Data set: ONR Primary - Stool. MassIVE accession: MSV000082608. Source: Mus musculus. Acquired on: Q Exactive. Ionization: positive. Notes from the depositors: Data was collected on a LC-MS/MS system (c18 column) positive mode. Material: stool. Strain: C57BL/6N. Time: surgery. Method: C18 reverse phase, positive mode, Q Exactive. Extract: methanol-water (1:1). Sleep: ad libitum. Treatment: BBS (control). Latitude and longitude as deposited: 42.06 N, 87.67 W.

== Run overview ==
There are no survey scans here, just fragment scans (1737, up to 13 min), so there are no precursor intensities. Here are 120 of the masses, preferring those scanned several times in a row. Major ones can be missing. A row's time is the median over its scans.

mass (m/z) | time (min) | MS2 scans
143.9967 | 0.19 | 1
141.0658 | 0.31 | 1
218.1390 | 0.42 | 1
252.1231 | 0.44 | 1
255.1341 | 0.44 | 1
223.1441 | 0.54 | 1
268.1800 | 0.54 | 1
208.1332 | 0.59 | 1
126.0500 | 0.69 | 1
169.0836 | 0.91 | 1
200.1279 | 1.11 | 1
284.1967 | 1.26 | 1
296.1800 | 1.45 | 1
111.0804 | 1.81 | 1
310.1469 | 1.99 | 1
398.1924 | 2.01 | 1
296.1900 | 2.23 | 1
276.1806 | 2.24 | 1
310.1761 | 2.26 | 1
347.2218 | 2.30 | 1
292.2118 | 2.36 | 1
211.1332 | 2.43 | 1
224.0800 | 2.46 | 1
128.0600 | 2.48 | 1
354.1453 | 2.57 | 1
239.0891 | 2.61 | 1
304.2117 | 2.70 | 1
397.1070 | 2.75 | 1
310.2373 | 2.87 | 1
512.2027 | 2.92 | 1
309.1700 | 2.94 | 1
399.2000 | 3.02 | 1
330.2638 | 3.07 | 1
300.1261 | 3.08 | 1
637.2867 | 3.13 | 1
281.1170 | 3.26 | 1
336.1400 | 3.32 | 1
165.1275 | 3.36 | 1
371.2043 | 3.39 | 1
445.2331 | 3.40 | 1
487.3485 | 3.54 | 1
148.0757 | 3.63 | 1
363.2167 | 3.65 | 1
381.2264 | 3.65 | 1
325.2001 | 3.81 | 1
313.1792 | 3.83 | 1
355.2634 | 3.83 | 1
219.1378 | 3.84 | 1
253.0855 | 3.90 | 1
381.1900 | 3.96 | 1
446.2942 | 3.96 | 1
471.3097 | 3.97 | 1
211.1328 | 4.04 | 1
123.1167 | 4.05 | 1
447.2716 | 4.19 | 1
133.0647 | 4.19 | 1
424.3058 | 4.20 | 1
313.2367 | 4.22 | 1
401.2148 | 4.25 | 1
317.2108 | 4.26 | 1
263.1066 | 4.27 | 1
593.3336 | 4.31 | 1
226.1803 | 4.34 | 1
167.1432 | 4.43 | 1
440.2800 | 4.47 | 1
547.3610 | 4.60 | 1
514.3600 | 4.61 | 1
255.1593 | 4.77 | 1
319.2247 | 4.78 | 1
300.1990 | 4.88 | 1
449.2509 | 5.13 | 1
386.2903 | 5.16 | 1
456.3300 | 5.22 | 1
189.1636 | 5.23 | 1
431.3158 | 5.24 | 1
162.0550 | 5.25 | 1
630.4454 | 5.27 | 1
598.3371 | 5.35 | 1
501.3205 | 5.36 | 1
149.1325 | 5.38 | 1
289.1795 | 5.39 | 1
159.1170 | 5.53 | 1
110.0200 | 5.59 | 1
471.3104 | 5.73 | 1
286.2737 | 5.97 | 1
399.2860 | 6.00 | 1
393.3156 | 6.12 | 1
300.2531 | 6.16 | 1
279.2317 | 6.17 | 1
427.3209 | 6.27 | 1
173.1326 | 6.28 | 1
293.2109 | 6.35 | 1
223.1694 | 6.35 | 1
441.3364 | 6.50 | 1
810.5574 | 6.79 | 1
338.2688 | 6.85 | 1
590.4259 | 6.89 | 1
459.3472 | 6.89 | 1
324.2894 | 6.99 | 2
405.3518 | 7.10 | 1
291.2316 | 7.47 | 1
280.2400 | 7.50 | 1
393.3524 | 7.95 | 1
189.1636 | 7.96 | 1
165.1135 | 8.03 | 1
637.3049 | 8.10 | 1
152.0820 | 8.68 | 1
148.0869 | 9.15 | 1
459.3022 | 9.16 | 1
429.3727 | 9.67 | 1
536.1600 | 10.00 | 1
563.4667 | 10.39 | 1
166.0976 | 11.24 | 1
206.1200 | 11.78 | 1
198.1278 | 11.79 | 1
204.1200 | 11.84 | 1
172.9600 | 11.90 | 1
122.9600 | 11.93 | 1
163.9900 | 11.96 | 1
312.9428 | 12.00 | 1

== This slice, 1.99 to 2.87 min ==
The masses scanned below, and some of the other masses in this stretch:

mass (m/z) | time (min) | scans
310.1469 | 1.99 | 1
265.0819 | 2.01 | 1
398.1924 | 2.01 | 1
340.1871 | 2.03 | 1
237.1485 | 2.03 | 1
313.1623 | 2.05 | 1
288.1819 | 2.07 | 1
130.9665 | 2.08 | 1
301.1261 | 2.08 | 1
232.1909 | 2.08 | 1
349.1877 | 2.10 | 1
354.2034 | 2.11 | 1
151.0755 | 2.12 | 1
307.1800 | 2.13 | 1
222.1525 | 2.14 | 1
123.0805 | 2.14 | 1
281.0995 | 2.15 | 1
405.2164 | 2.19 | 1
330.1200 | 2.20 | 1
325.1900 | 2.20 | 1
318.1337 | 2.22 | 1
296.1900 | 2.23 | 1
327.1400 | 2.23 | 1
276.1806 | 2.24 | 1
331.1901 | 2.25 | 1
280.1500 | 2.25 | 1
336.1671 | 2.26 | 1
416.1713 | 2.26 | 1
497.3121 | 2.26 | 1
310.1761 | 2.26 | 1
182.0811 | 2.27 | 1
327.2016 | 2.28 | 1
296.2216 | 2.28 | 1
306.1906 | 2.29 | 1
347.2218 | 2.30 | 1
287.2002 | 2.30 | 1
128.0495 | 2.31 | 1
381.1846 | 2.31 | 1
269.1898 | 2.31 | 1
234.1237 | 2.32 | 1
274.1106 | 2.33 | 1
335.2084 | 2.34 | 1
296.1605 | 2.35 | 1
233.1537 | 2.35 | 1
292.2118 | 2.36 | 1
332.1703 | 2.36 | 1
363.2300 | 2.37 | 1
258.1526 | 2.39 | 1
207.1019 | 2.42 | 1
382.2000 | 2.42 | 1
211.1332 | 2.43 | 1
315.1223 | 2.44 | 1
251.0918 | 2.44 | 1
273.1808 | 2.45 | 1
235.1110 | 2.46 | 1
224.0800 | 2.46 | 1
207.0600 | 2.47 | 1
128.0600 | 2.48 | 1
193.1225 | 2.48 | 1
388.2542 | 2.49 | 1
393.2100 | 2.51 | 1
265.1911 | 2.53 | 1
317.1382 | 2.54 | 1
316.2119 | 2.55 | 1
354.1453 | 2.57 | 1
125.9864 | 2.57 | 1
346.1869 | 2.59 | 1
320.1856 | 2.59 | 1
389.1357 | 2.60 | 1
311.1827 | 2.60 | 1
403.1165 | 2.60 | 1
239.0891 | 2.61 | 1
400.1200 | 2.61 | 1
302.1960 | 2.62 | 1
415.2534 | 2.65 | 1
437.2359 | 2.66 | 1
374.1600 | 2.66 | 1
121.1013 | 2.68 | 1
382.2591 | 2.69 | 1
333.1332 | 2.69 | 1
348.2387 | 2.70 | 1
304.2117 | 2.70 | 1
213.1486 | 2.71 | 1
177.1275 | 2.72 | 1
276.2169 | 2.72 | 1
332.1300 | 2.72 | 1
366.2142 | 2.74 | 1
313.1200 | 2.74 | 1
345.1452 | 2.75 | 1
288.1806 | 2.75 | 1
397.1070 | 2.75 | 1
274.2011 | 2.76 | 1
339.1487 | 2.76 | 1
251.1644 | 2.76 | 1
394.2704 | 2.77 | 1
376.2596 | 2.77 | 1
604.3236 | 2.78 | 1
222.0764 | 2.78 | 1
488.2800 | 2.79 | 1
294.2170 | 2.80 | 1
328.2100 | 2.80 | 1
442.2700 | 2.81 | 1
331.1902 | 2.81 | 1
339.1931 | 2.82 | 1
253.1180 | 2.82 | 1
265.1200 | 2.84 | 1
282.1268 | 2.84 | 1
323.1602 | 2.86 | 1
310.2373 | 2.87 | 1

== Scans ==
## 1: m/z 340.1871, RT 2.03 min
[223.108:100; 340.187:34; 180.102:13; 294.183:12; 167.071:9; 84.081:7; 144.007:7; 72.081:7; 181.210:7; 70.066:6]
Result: Best ion formula, uncertain: C16H26N3O5+.
Peak assignments: m/z 70.066 C4H8N+; m/z 72.081 C4H10N+; m/z 84.081 C5H10N+; m/z 180.102 C10H14NO2+ (loss of C6H12N2O3); m/z 223.108 C11H15N2O3+ (loss of C5H11NO2); m/z 340.187 C16H26N3O5+ precursor

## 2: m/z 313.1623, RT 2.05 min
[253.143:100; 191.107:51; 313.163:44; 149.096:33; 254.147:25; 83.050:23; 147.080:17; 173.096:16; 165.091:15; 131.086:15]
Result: Fragments with one fitting formula: 149.096 C10H13O+, 131.086 C10H11+, 83.050 C5H7O+. No formula scored well. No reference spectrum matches.

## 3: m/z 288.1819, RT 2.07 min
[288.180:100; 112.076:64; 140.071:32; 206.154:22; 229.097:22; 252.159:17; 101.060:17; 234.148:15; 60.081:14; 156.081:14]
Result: Best ion formula, uncertain: C14H26NO5+. A better scan would help confirm this.
Peak assignments: m/z 60.081 C3H10N+; m/z 101.060 C5H9O2+ (loss of C9H17NO3); m/z 112.076 C6H10NO+ (loss of C8H16O4); m/z 140.071 C7H10NO2+ (loss of C7H16O3); m/z 156.081 C11H10N+; m/z 206.154 C13H20NO+; m/z 234.148 C14H20NO2+ (loss of 3 H2O); m/z 252.159 C14H22NO3+ (loss of 2 H2O); m/z 288.180 C14H26NO5+ precursor

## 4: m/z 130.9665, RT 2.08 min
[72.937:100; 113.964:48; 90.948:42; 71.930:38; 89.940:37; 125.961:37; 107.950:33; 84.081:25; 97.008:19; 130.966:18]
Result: Reads as inorganic or metal-containing ion.

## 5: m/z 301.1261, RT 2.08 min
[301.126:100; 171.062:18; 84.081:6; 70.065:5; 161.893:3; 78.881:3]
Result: Fragments with one fitting formula: 84.081 C5H10N+, 70.065 C4H8N+. Often a marker: 84.081 (lysine or pipecolate immonium), 70.065 (proline immonium); isomers are possible. No formula scored well. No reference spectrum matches.

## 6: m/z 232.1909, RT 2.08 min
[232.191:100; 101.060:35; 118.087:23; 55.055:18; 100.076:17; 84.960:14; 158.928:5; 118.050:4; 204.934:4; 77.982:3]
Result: Best ion formula, uncertain: C12H26NO3+.
Peak assignments: m/z 55.055 C4H7+ (loss of C8H19NO3); m/z 100.076 C5H10NO+ (loss of C7H16O2); m/z 101.060 C5H9O2+ (loss of C7H17NO); m/z 118.050 C4H8NO3+ (loss of C8H18); m/z 118.087 C5H12NO2+ (loss of C7H14O); m/z 232.191 C12H26NO3+ precursor

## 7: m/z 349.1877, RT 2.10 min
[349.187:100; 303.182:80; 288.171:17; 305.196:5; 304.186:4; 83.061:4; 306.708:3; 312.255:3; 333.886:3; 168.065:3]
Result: Mass differences fit CH2O2 to 303.182. Formula candidates: C17H25N4O4+ 0.20. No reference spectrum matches.

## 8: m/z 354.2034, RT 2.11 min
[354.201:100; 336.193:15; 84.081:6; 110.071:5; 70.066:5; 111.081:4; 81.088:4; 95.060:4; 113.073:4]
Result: Best ion formula, uncertain: C17H28N3O5+. A better scan would help confirm this.
Peak assignments: m/z 70.066 C4H8N+; m/z 84.081 C5H10N+; m/z 95.060 C5H7N2+; m/z 110.071 C5H8N3+; m/z 111.081 C7H11O+; m/z 336.193 C17H26N3O4+ (loss of H2O); m/z 354.201 C17H28N3O5+ precursor
Chance of each structure for C17H27N3O5 [M+H]+: O=C(O)CCCCCCCCCC(=O)NC(Cc1cnc[nH]1)C(=O)O (in silico) (0.07); CCCCCC1OC(O)CC1n1cnc(CC(NC(C)=O)C(=O)O)c1 (0.06); not listed (0.87)

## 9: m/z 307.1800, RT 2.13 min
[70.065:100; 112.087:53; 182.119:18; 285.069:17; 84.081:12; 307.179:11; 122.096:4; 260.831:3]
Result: Fragments with one fitting formula: 112.087 C5H10N3+, 84.081 C5H10N+, 70.065 C4H8N+. Often a marker: 70.065 (proline immonium); isomers are possible. No formula scored well. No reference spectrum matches.

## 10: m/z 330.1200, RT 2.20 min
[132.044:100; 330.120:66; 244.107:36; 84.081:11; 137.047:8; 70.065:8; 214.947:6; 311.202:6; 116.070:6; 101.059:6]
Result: Fragments with one fitting formula: 101.059 C5H9O2+, 84.081 C5H10N+, 70.065 C4H8N+. No formula scored well. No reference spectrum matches.

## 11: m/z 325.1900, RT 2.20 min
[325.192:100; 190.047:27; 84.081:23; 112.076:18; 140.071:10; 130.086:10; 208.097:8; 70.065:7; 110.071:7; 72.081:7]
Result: Fragments with one fitting formula: 140.071 C7H10NO2+, 130.086 C6H12NO2+, 112.076 C6H10NO+, 110.071 C5H8N3+, 84.081 C5H10N+, 72.081 C4H10N+, 70.065 C4H8N+. Often a marker: 110.071 (histidine immonium), 84.081 (lysine or pipecolate immonium), 70.065 (proline immonium); isomers are possible. No formula scored well. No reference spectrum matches.

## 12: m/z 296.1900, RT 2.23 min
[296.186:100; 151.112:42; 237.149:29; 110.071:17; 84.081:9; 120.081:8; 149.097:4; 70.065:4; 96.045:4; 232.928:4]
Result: Fragments with one fitting formula: 120.081 C8H10N+, 110.071 C5H8N3+, 96.045 C5H6NO+, 84.081 C5H10N+, 70.065 C4H8N+. Often a marker: 120.081 (phenylalanine immonium), 110.071 (histidine immonium), 84.081 (lysine or pipecolate immonium); isomers are possible. No formula scored well. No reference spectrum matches.

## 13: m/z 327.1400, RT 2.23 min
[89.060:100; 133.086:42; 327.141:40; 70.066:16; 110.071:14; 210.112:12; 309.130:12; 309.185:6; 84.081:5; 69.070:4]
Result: Mass differences fit H2O to 309.130. Formula candidates: C11H23N2O9+ 0.75. The first would be C11H22N2O9 as [M+H]+. Assuming C11H23N2O9+: peaks explained: 309.130 C11H21N2O8+, 133.086 C6H13O3+, 89.060 C4H9O2+, 84.081 C5H10N+, 70.066 C4H8N+, 69.070 C5H9+. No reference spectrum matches.

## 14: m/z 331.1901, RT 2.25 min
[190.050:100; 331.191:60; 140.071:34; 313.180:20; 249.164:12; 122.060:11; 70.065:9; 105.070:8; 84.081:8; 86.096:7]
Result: Best ion formula, uncertain: C20H27O4+. Possibly formed in the source. Much of the strong signal is not assigned to this ion.

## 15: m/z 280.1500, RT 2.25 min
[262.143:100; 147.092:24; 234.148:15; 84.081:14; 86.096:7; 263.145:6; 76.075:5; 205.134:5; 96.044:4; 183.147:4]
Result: Fragments with one fitting formula: 86.096 C5H12N+, 84.081 C5H10N+, 76.075 C3H10NO+. No formula scored well. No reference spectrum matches.

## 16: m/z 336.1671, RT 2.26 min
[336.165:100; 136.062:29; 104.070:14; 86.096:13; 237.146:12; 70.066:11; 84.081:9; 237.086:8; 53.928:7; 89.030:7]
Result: Fragments with one fitting formula: 136.062 C5H6N5+, 104.070 C4H10NO2+, 86.096 C5H12N+, 84.081 C5H10N+, 70.066 C4H8N+. Often a marker: 136.062 (protonated adenine), 86.096 (leucine or isoleucine immonium), 84.081 (lysine or pipecolate immonium); isomers are possible. No formula scored well. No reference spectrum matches.

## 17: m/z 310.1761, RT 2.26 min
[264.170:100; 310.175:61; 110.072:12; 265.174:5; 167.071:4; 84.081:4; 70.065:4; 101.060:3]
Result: C15H24N3O4+; most likely C15H23N3O4 as [M+H]+. No structure assigned.
Peak assignments: m/z 84.081 C5H10N+; m/z 110.072 C5H8N3+; m/z 167.071 C9H11O3+ (loss of C6H13N3O); m/z 264.170 C14H22N3O2+ (loss of CH2O2); m/z 310.175 C15H24N3O4+ precursor
Chance of each structure for C15H23N3O4 [M+H]+: CC(=O)CCCCCCC(=O)NC(Cc1cnc[nH]1)C(=O)O (in silico) (0.07); CCCCCCCC(=O)C(=O)NC(Cc1cnc[nH]1)C(=O)O (in silico) (0.05); O=CCCCCCCCC(=O)NC(Cc1cnc[nH]1)C(=O)O (in silico) (0.05); not listed (0.83)

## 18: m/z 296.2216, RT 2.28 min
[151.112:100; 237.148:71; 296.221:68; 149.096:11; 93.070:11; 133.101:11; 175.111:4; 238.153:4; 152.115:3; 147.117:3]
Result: C17H30NO3+; most likely C17H30NO3 as [M]+. No structure assigned. Likely class: Organonitrogen compounds.
Peak assignments: m/z 93.070 C7H9+; m/z 133.101 C10H13+ (loss of C7H17NO3); m/z 149.096 C10H13O+ (loss of C7H17NO2); m/z 151.112 C10H15O+ (loss of C7H15NO2); m/z 237.148 C14H21O3+ (loss of C3H9N); m/z 296.221 C17H30NO3+ precursor
Chance of each structure for C17H30NO3 [M]+: CCC=CCC1C(=O)CCC1CC(=O)OCC[N+](C)(C)C (in silico) (0.13); C[N+](C)(C)CCOC(=O)CC12CC3CC(CC(O)(C3)C1)C2 (in silico) (0.06); not listed (0.81)

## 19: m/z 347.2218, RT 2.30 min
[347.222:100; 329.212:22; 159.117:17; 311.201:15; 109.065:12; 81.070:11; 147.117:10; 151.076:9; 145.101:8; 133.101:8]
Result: Mass differences fit H2O to 329.212, 2 H2O to 311.201. Fragments with one fitting formula: 159.117 C12H15+, 147.117 C11H15+, 145.101 C11H13+, 133.101 C10H13+, 109.065 C7H9O+, 81.070 C6H9+. No formula scored well. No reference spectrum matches.

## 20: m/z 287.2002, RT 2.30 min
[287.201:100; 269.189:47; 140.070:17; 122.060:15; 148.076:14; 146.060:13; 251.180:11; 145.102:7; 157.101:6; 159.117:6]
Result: Composition C19H27O2+; not identified further. Likely class: Steroids and steroid derivatives.
Peak assignments: m/z 145.102 C11H13+ (loss of C8H14O2); m/z 157.101 C12H13+ (loss of C7H14O2); m/z 159.117 C12H15+ (loss of C7H12O2); m/z 251.180 C19H23+ (loss of 2 H2O); m/z 269.189 C19H25O+ (loss of H2O); m/z 287.201 C19H27O2+ precursor

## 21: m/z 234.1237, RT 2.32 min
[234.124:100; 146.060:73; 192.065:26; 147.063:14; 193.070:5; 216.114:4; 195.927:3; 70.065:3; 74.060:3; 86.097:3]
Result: Best ion formula, uncertain: C12H16N3O2+. A better scan would help confirm this.
Peak assignments: m/z 70.065 C4H8N+ (loss of C8H8N2O2); m/z 74.060 C3H8NO+ (loss of C9H8N2O); m/z 86.097 C5H12N+ (loss of C7H4N2O2); m/z 146.060 C9H8NO+ (loss of C3H8N2O); m/z 216.114 C12H14N3O+ (loss of H2O); m/z 234.124 C12H16N3O2+ precursor

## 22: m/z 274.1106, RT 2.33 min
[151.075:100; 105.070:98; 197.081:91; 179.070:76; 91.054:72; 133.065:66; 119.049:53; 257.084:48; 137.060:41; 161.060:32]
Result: Best ion formula, uncertain: C12H20NO4S+.
Peak assignments: m/z 91.054 C7H7+ (loss of C5H13NO4S); m/z 105.070 C8H9+ (loss of C4H11NO4S); m/z 119.049 C8H7O+; m/z 133.065 C9H9O+; m/z 137.060 C8H9O2+ (loss of C4H11NO2S); m/z 151.075 C9H11O2+ (loss of C3H9NO2S); m/z 161.060 C10H9O2+; m/z 179.070 C10H11O3+; m/z 197.081 C10H13O4+ (loss of C2H7NS); m/z 257.084 C12H17O4S+ (loss of NH3)

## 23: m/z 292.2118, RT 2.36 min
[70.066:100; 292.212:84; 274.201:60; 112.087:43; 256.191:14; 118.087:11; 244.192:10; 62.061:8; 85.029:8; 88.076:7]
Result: C14H30NO5+; most likely C14H29NO5 as [M+H]+. No structure assigned.
Peak assignments: m/z 62.061 C2H8NO+; m/z 70.066 C4H8N+; m/z 85.029 C4H5O2+; m/z 88.076 C4H10NO+; m/z 118.087 C5H12NO2+ (loss of C9H18O3); m/z 256.191 C14H26NO3+ (loss of 2 H2O); m/z 274.201 C14H28NO4+ (loss of H2O); m/z 292.212 C14H30NO5+ precursor

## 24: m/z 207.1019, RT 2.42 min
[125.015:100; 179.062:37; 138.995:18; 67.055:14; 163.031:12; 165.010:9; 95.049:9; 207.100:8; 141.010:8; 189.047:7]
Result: Probably not a sample metabolite as such: calcium adduct ion, CaC7H18N3Na+.

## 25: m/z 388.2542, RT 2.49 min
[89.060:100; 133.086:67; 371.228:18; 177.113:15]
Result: [M+NH4]+ of C16H34O9, probably Octaethylene glycol, OCCOCCOCCOCCOCCOCCOCCOCCO. Likely class: Organooxygen compounds.
Peak assignments: m/z 89.060 C4H9O2+; m/z 133.086 C6H13O3+; m/z 177.113 C8H17O4+; m/z 371.228 C16H35O9+ (loss of NH3)
Chance of each structure for C16H34O9 [M+NH4]+: Octaethylene glycol, OCCOCCOCCOCCOCCOCCOCCOCCO (0.90); not listed (0.10)

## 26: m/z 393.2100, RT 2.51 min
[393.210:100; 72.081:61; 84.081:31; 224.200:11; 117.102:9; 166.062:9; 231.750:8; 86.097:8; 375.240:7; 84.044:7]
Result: Appears at about the same time as scan 25, and the two masses fit one molecule, C16H34O9, as [M+NH4]+ there and [M+Na]+ here. From this scan alone: Fragments with one fitting formula: 117.102 C5H13N2O+, 86.097 C5H12N+, 84.081 C5H10N+, 84.044 C4H6NO+, 72.081 C4H10N+. Often a marker: 84.081 (lysine or pipecolate immonium); isomers are possible. No formula scored well. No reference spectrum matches.

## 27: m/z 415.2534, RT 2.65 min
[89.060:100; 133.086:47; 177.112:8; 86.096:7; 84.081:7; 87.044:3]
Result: [M+H]+ of C18H38O10: Nonaethylene glycol, OCCOCCOCCOCCOCCOCCOCCOCCOCCO. Likely class: Organooxygen compounds.
Peak assignments: m/z 89.060 C4H9O2+; m/z 133.086 C6H13O3+; m/z 177.112 C8H17O4+
Chance of each structure for C18H38O10 [M+H]+: Nonaethylene glycol, OCCOCCOCCOCCOCCOCCOCCOCCOCCO (0.90); not listed (0.10)

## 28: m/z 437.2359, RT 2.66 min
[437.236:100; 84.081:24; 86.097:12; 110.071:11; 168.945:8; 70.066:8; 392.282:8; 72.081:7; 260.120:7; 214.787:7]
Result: Comes out with scan 27, and the two masses fit one molecule, C18H38O10, as [M+H]+ there and [M+Na]+ here. From this scan alone: Fragments with one fitting formula: 110.071 C5H8N3+, 86.097 C5H12N+, 84.081 C5H10N+, 72.081 C4H10N+, 70.066 C4H8N+. Often a marker: 110.071 (histidine immonium), 86.097 (leucine or isoleucine immonium), 84.081 (lysine or pipecolate immonium); isomers are possible. No formula scored well. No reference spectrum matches.

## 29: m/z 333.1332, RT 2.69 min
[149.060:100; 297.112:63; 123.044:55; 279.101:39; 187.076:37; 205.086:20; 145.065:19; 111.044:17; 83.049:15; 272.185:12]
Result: Composition C18H21O6+; not identified further.
Peak assignments: m/z 83.049 C5H7O+; m/z 111.044 C6H7O2+; m/z 123.044 C7H7O2+; m/z 145.065 C10H9O+ (loss of C8H12O5); m/z 149.060 C9H9O2+ (loss of C9H12O4); m/z 187.076 C12H11O2+ (loss of C6H10O4); m/z 205.086 C12H13O3+ (loss of C6H8O3); m/z 279.101 C18H15O3+ (loss of 3 H2O); m/z 297.112 C18H17O4+ (loss of 2 H2O)

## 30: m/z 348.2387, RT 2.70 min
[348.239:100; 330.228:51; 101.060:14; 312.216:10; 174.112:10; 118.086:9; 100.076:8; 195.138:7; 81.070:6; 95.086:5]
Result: C17H34NO6+; most likely C17H33NO6 as [M+H]+. No structure assigned. Likely class: Fatty Acyls.
Peak assignments: m/z 81.070 C6H9+; m/z 95.086 C7H11+; m/z 100.076 C5H10NO+; m/z 101.060 C5H9O2+; m/z 118.086 C5H12NO2+; m/z 174.112 C8H16NO3+ (loss of C9H18O3); m/z 330.228 C17H32NO5+ (loss of H2O); m/z 348.239 C17H34NO6+ precursor

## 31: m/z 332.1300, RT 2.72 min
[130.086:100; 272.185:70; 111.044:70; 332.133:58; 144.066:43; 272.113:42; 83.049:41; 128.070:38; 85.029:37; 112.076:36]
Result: Fragments with one fitting formula: 144.066 C6H10NO3+, 130.086 C6H12NO2+, 128.070 C6H10NO2+, 112.076 C6H10NO+, 111.044 C6H7O2+, 85.029 C4H5O2+, 83.049 C5H7O+. No formula scored well. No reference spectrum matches.

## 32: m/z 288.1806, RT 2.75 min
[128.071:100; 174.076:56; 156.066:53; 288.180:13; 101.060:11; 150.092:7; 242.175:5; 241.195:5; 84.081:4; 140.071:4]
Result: C14H26NO5+; most likely C14H25NO5 as [M+H]+. No structure assigned. Likely class: Carboxylic acids and derivatives.
Peak assignments: m/z 84.081 C5H10N+; m/z 101.060 C5H9O2+ (loss of C9H17NO3); m/z 128.071 C6H10NO2+ (loss of C8H16O3); m/z 150.092 C9H12NO+; m/z 156.066 C7H10NO3+ (loss of C7H16O2); m/z 174.076 C7H12NO4+ (loss of C7H14O); m/z 242.175 C13H24NO3+ (loss of CH2O2); m/z 288.180 C14H26NO5+ precursor

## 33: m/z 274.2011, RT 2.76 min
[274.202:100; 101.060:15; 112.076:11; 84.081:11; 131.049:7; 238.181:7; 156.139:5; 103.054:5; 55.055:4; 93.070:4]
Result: C14H28NO4+; most likely C14H27NO4 as [M+H]+. No structure assigned. Likely class: Fatty Acyls.
Peak assignments: m/z 55.055 C4H7+; m/z 84.081 C5H10N+ (loss of C9H18O4); m/z 93.070 C7H9+; m/z 101.060 C5H9O2+ (loss of C9H19NO2); m/z 103.054 C8H7+; m/z 112.076 C6H10NO+ (loss of C8H18O3); m/z 131.049 C9H7O+; m/z 156.139 C9H18NO+ (loss of C5H10O3); m/z 274.202 C14H28NO4+ precursor
Chance of each structure for C14H27NO4 [M+H]+: O=C(O)CCCCCCCCNCCCCC(=O)O (in silico) (0.19); not listed (0.81)

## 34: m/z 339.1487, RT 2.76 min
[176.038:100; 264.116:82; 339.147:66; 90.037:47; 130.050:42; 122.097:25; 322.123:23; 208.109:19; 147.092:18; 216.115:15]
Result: Best ion formula, uncertain: C15H23N4O3S+.
Peak assignments: m/z 90.037 C3H8NS+; m/z 122.097 C8H12N+; m/z 130.050 C5H8NO3+; m/z 147.092 C9H11N2+ (loss of C6H12N2O3S); m/z 176.038 C6H10NO3S+ (loss of C9H13N3); m/z 208.109 C10H14N3O2+ (loss of C5H9NOS); m/z 264.116 C13H18N3OS+ (loss of C2H5NO2); m/z 322.123 C15H20N3O3S+ (loss of NH3); m/z 339.147 C15H23N4O3S+ precursor

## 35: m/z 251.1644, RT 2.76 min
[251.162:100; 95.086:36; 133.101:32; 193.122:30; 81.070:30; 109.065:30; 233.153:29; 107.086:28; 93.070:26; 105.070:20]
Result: Formula C15H22O3, ion [M+H]+. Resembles 3a-hydroxy-3,5a,9-trimethyl-2H,3H,3aH,4H,5H,5aH,6H,7H,8H,9bH-naphtho[1,2-b]furan-2-one (C1(C)C(=O)OC2C3=C(C)CCCC3(C)CCC12O) but not peak for peak; possibly an isomer. Compound class: Prenol lipids.
Peak assignments: m/z 81.070 C6H9+ (loss of C9H14O3); m/z 93.070 C7H9+ (loss of C8H14O3); m/z 95.086 C7H11+ (loss of C8H12O3); m/z 105.070 C8H9+ (loss of C7H14O3); m/z 107.086 C8H11+ (loss of C7H12O3); m/z 109.065 C7H9O+ (loss of C8H14O2); m/z 133.101 C10H13+ (loss of C5H10O3); m/z 233.153 C15H21O2+ (loss of H2O); m/z 251.162 C15H23O3+ precursor

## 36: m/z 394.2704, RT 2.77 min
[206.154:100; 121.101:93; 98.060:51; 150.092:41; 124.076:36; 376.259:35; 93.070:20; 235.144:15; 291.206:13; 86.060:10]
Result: Best ion formula, uncertain: C21H36N3O4+.
Peak assignments: m/z 86.060 C4H8NO+; m/z 93.070 C7H9+; m/z 98.060 C5H8NO+; m/z 121.101 C9H13+; m/z 124.076 C7H10NO+; m/z 150.092 C9H12NO+; m/z 206.154 C13H20NO+ (loss of C8H16N2O3); m/z 235.144 C13H19N2O2+ (loss of C8H17NO2); m/z 291.206 C17H27N2O2+ (loss of C4H9NO2); m/z 376.259 C21H34N3O3+ (loss of H2O)

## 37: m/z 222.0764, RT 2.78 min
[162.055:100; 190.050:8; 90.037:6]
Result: C11H12NO4+; most likely C11H11NO4 as [M+H]+. No structure assigned.
Peak assignments: m/z 162.055 C9H8NO2+ (loss of C2H4O2); m/z 190.050 C10H8NO3+ (loss of CH4O)
Chance of each structure for C11H11NO4 [M+H]+: Methyl 5-hydroxyoxindole-3-acetate, COC(=O)CC1C(=O)Nc2ccc(O)cc21 (0.12); not listed (0.88)

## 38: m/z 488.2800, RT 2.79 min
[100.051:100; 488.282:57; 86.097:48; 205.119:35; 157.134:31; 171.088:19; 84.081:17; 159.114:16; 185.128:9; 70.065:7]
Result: Fragments with one fitting formula: 171.088 C6H11N4O2+, 157.134 C8H17N2O+, 100.051 C3H6N3O+, 86.097 C5H12N+, 84.081 C5H10N+, 70.065 C4H8N+. Often a marker: 86.097 (leucine or isoleucine immonium), 84.081 (lysine or pipecolate immonium); isomers are possible. No formula scored well. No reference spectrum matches.

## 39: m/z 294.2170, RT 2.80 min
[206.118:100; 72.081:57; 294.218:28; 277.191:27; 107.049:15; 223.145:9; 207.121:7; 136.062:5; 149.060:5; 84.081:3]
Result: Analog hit: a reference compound | NCCCCNCCCNC(=O)C=Cc1ccccc1 | [M+H]+ | delta +18.0106 | +H2O. Ion formula C16H28N3O2+. Likely change: water added: a hydrated form, or a less dehydrated ion of the same compound. Treat the relationship as a lead only.
Peak assignments: m/z 72.081 C4H10N+; m/z 149.060 C9H9O2+ (loss of C7H19N3); m/z 206.118 C12H16NO2+ (loss of C4H12N2); m/z 223.145 C12H19N2O2+ (loss of C4H9N); m/z 277.191 C16H25N2O2+ (loss of NH3); m/z 294.218 C16H28N3O2+ precursor

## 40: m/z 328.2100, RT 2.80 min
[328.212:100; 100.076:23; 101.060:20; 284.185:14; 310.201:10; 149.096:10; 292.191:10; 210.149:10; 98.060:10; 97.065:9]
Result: Composition C17H30NO5+; not identified further.
Peak assignments: m/z 97.065 C6H9O+; m/z 98.060 C5H8NO+; m/z 100.076 C5H10NO+; m/z 101.060 C5H9O2+; m/z 149.096 C10H13O+ (loss of C7H17NO4); m/z 210.149 C12H20NO2+ (loss of C5H10O3); m/z 284.185 C15H26NO4+ (loss of C2H4O); m/z 292.191 C17H26NO3+ (loss of 2 H2O); m/z 310.201 C17H28NO4+ (loss of H2O); m/z 328.212 C17H30NO5+ precursor

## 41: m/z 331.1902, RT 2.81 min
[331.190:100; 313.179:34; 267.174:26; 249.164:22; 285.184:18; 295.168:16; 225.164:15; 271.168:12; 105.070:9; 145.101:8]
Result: Composition C20H27O4+; not identified further.
Peak assignments: m/z 105.070 C8H9+; m/z 145.101 C11H13+ (loss of C9H14O4); m/z 225.164 C17H21+ (loss of C3H6O4); m/z 249.164 C19H21+; m/z 267.174 C19H23O+ (loss of CH2O2 + H2O); m/z 271.168 C18H23O2+ (loss of C2H4O2); m/z 285.184 C19H25O2+ (loss of CH2O2); m/z 295.168 C20H23O2+ (loss of 2 H2O); m/z 313.179 C20H25O3+ (loss of H2O); m/z 331.190 C20H27O4+ precursor

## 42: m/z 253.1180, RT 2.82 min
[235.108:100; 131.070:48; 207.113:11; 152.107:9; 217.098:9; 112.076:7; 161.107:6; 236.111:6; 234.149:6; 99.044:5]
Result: C12H17N2O4+; most likely C12H16N2O4 as [M+H]+. No structure assigned.
Peak assignments: m/z 99.044 C5H7O2+ (loss of C7H10N2O2); m/z 112.076 C6H10NO+ (loss of C6H7NO3); m/z 131.070 C6H11O3+ (loss of C6H6N2O); m/z 152.107 C9H14NO+ (loss of C3H3NO3); m/z 161.107 C10H13N2+ (loss of C2H4O4); m/z 207.113 C11H15N2O2+ (loss of CH2O2); m/z 217.098 C12H13N2O2+ (loss of 2 H2O); m/z 235.108 C12H15N2O3+ (loss of H2O)
Chance of each structure for C12H16N2O4 [M+H]+: 3-ethyl-2,5-pyrazinedipropanoic acid, CCc1nc(CCC(=O)O)cnc1CCC(=O)O (0.44); Cc1nc(CCC(=O)O)c(C)nc1CCC(=O)O (0.07); O=C(O)CCCc1cnc(CCCC(=O)O)cn1 (in silico) (0.04); not listed (0.45)

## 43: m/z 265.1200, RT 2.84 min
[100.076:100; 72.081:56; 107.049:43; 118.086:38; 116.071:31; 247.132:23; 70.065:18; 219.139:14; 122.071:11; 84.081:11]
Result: Fragments with one fitting formula: 122.071 C6H8N3+, 118.086 C5H12NO2+, 116.071 C5H10NO2+, 107.049 C7H7O+, 100.076 C5H10NO+, 84.081 C5H10N+, 72.081 C4H10N+, 70.065 C4H8N+. Often a marker: 70.065 (proline immonium); isomers are possible. No formula scored well. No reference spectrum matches.

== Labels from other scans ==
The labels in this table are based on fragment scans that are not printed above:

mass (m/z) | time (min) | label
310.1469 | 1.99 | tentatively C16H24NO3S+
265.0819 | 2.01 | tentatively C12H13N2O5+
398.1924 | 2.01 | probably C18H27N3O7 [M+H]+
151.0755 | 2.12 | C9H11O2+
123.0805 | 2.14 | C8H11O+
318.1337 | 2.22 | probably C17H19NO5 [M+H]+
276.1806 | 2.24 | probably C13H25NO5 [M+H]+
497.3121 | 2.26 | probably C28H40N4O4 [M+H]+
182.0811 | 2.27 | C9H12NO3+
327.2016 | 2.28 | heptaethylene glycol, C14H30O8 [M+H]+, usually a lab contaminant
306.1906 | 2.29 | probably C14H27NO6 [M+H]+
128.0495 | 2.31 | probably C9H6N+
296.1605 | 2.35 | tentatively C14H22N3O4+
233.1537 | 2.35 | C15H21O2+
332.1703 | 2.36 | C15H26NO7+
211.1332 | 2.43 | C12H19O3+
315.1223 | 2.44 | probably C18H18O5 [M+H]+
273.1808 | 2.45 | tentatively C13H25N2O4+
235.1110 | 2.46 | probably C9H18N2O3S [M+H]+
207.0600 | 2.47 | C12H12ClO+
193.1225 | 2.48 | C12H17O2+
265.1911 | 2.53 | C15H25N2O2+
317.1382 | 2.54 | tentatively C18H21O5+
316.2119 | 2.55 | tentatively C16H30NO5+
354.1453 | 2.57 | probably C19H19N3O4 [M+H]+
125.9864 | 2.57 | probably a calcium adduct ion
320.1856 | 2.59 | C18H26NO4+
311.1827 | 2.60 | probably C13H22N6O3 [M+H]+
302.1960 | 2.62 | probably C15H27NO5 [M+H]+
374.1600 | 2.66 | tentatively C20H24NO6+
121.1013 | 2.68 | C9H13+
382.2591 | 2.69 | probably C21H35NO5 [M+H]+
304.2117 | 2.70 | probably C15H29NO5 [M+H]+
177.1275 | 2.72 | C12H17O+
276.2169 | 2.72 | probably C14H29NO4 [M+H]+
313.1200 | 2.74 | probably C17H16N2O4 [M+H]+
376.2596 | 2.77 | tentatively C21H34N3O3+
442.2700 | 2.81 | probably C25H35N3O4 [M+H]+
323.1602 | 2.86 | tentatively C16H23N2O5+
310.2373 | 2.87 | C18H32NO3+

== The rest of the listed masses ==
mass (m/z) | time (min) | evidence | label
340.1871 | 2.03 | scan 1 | tentatively C16H26N3O5+
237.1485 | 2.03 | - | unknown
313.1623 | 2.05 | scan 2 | unknown
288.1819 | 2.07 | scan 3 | tentatively C14H26NO5+
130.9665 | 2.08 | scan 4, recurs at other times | probably an inorganic or metal-containing ion (perhaps background, or a peak's tail)
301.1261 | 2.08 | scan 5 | unknown
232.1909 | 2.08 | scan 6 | tentatively C12H26NO3+
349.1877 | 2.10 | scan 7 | unknown
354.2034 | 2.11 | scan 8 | tentatively C17H28N3O5+
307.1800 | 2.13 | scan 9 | unknown
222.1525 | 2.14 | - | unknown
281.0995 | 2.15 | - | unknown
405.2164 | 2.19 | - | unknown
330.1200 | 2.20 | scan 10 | unknown
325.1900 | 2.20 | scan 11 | unknown
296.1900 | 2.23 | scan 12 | unknown
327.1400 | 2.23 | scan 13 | unknown
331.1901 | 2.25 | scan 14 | tentatively C20H27O4+ (the spectrum may be mixed)
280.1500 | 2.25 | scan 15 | unknown
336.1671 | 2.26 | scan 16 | unknown
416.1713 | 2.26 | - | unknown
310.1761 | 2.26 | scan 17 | probably C15H23N3O4 [M+H]+
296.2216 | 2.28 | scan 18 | probably C17H30NO3 [M]+
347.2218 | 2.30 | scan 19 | unknown
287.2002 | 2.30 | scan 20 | C19H27O2+
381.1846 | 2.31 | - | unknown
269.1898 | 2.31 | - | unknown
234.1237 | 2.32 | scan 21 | tentatively C12H16N3O2+
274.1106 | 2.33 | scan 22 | tentatively C12H20NO4S+
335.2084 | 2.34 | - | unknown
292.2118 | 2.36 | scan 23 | probably C14H29NO5 [M+H]+
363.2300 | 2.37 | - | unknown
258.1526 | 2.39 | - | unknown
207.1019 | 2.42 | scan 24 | probably a calcium adduct ion
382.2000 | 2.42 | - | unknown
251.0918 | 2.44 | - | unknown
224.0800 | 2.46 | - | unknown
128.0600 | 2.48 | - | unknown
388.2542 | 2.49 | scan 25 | likely Octaethylene glycol, C16H34O9 [M+NH4]+, usually a lab contaminant
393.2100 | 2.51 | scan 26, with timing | probably [M+Na]+ of the molecule that gives 388.2542 (likely Octaethylene glycol), usually a lab contaminant
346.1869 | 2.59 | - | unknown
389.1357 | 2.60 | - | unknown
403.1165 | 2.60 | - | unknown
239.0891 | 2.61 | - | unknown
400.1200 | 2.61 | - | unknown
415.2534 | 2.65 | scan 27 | Nonaethylene glycol, C18H38O10 [M+H]+, usually a lab contaminant
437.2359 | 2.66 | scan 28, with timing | probably [M+Na]+ of the molecule that gives 415.2534 (Nonaethylene glycol), usually a lab contaminant
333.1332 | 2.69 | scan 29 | C18H21O6+
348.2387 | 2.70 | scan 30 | probably C17H33NO6 [M+H]+
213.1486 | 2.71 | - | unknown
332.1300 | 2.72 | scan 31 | unknown
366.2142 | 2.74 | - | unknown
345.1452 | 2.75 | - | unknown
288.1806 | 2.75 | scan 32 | probably C14H25NO5 [M+H]+
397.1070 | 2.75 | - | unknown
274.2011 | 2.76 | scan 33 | probably C14H27NO4 [M+H]+
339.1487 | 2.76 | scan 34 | tentatively C15H23N4O3S+
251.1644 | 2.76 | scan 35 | tentatively 3a-hydroxy-3,5a,9-trimethyl-2H,3H,3aH,4H,5H,5aH,6H,7H,8H,9bH-naphtho[1,2-b]furan-2-one or an isomer, C15H22O3 [M+H]+
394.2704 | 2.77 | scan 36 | tentatively C21H36N3O4+
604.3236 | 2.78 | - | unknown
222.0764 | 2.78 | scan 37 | probably C11H11NO4 [M+H]+
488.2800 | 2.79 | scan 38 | unknown
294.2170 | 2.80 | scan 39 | C16H28N3O2+
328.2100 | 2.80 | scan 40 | C17H30NO5+
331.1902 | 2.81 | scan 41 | C20H27O4+
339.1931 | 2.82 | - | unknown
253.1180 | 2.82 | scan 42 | probably C12H16N2O4 [M+H]+
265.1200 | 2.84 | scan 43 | unknown
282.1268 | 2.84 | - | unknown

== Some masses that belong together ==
- At 2.49 min, 2 masses probably come from one molecule, likely Octaethylene glycol (C16H34O9), usually a lab contaminant: 388.2542 [M+NH4]+ and 393.2100 [M+Na]+.
- At 2.65 min, 2 masses probably come from one molecule, Nonaethylene glycol (C18H38O10), usually a lab contaminant: 415.2534 [M+H]+ and 437.2359 [M+Na]+.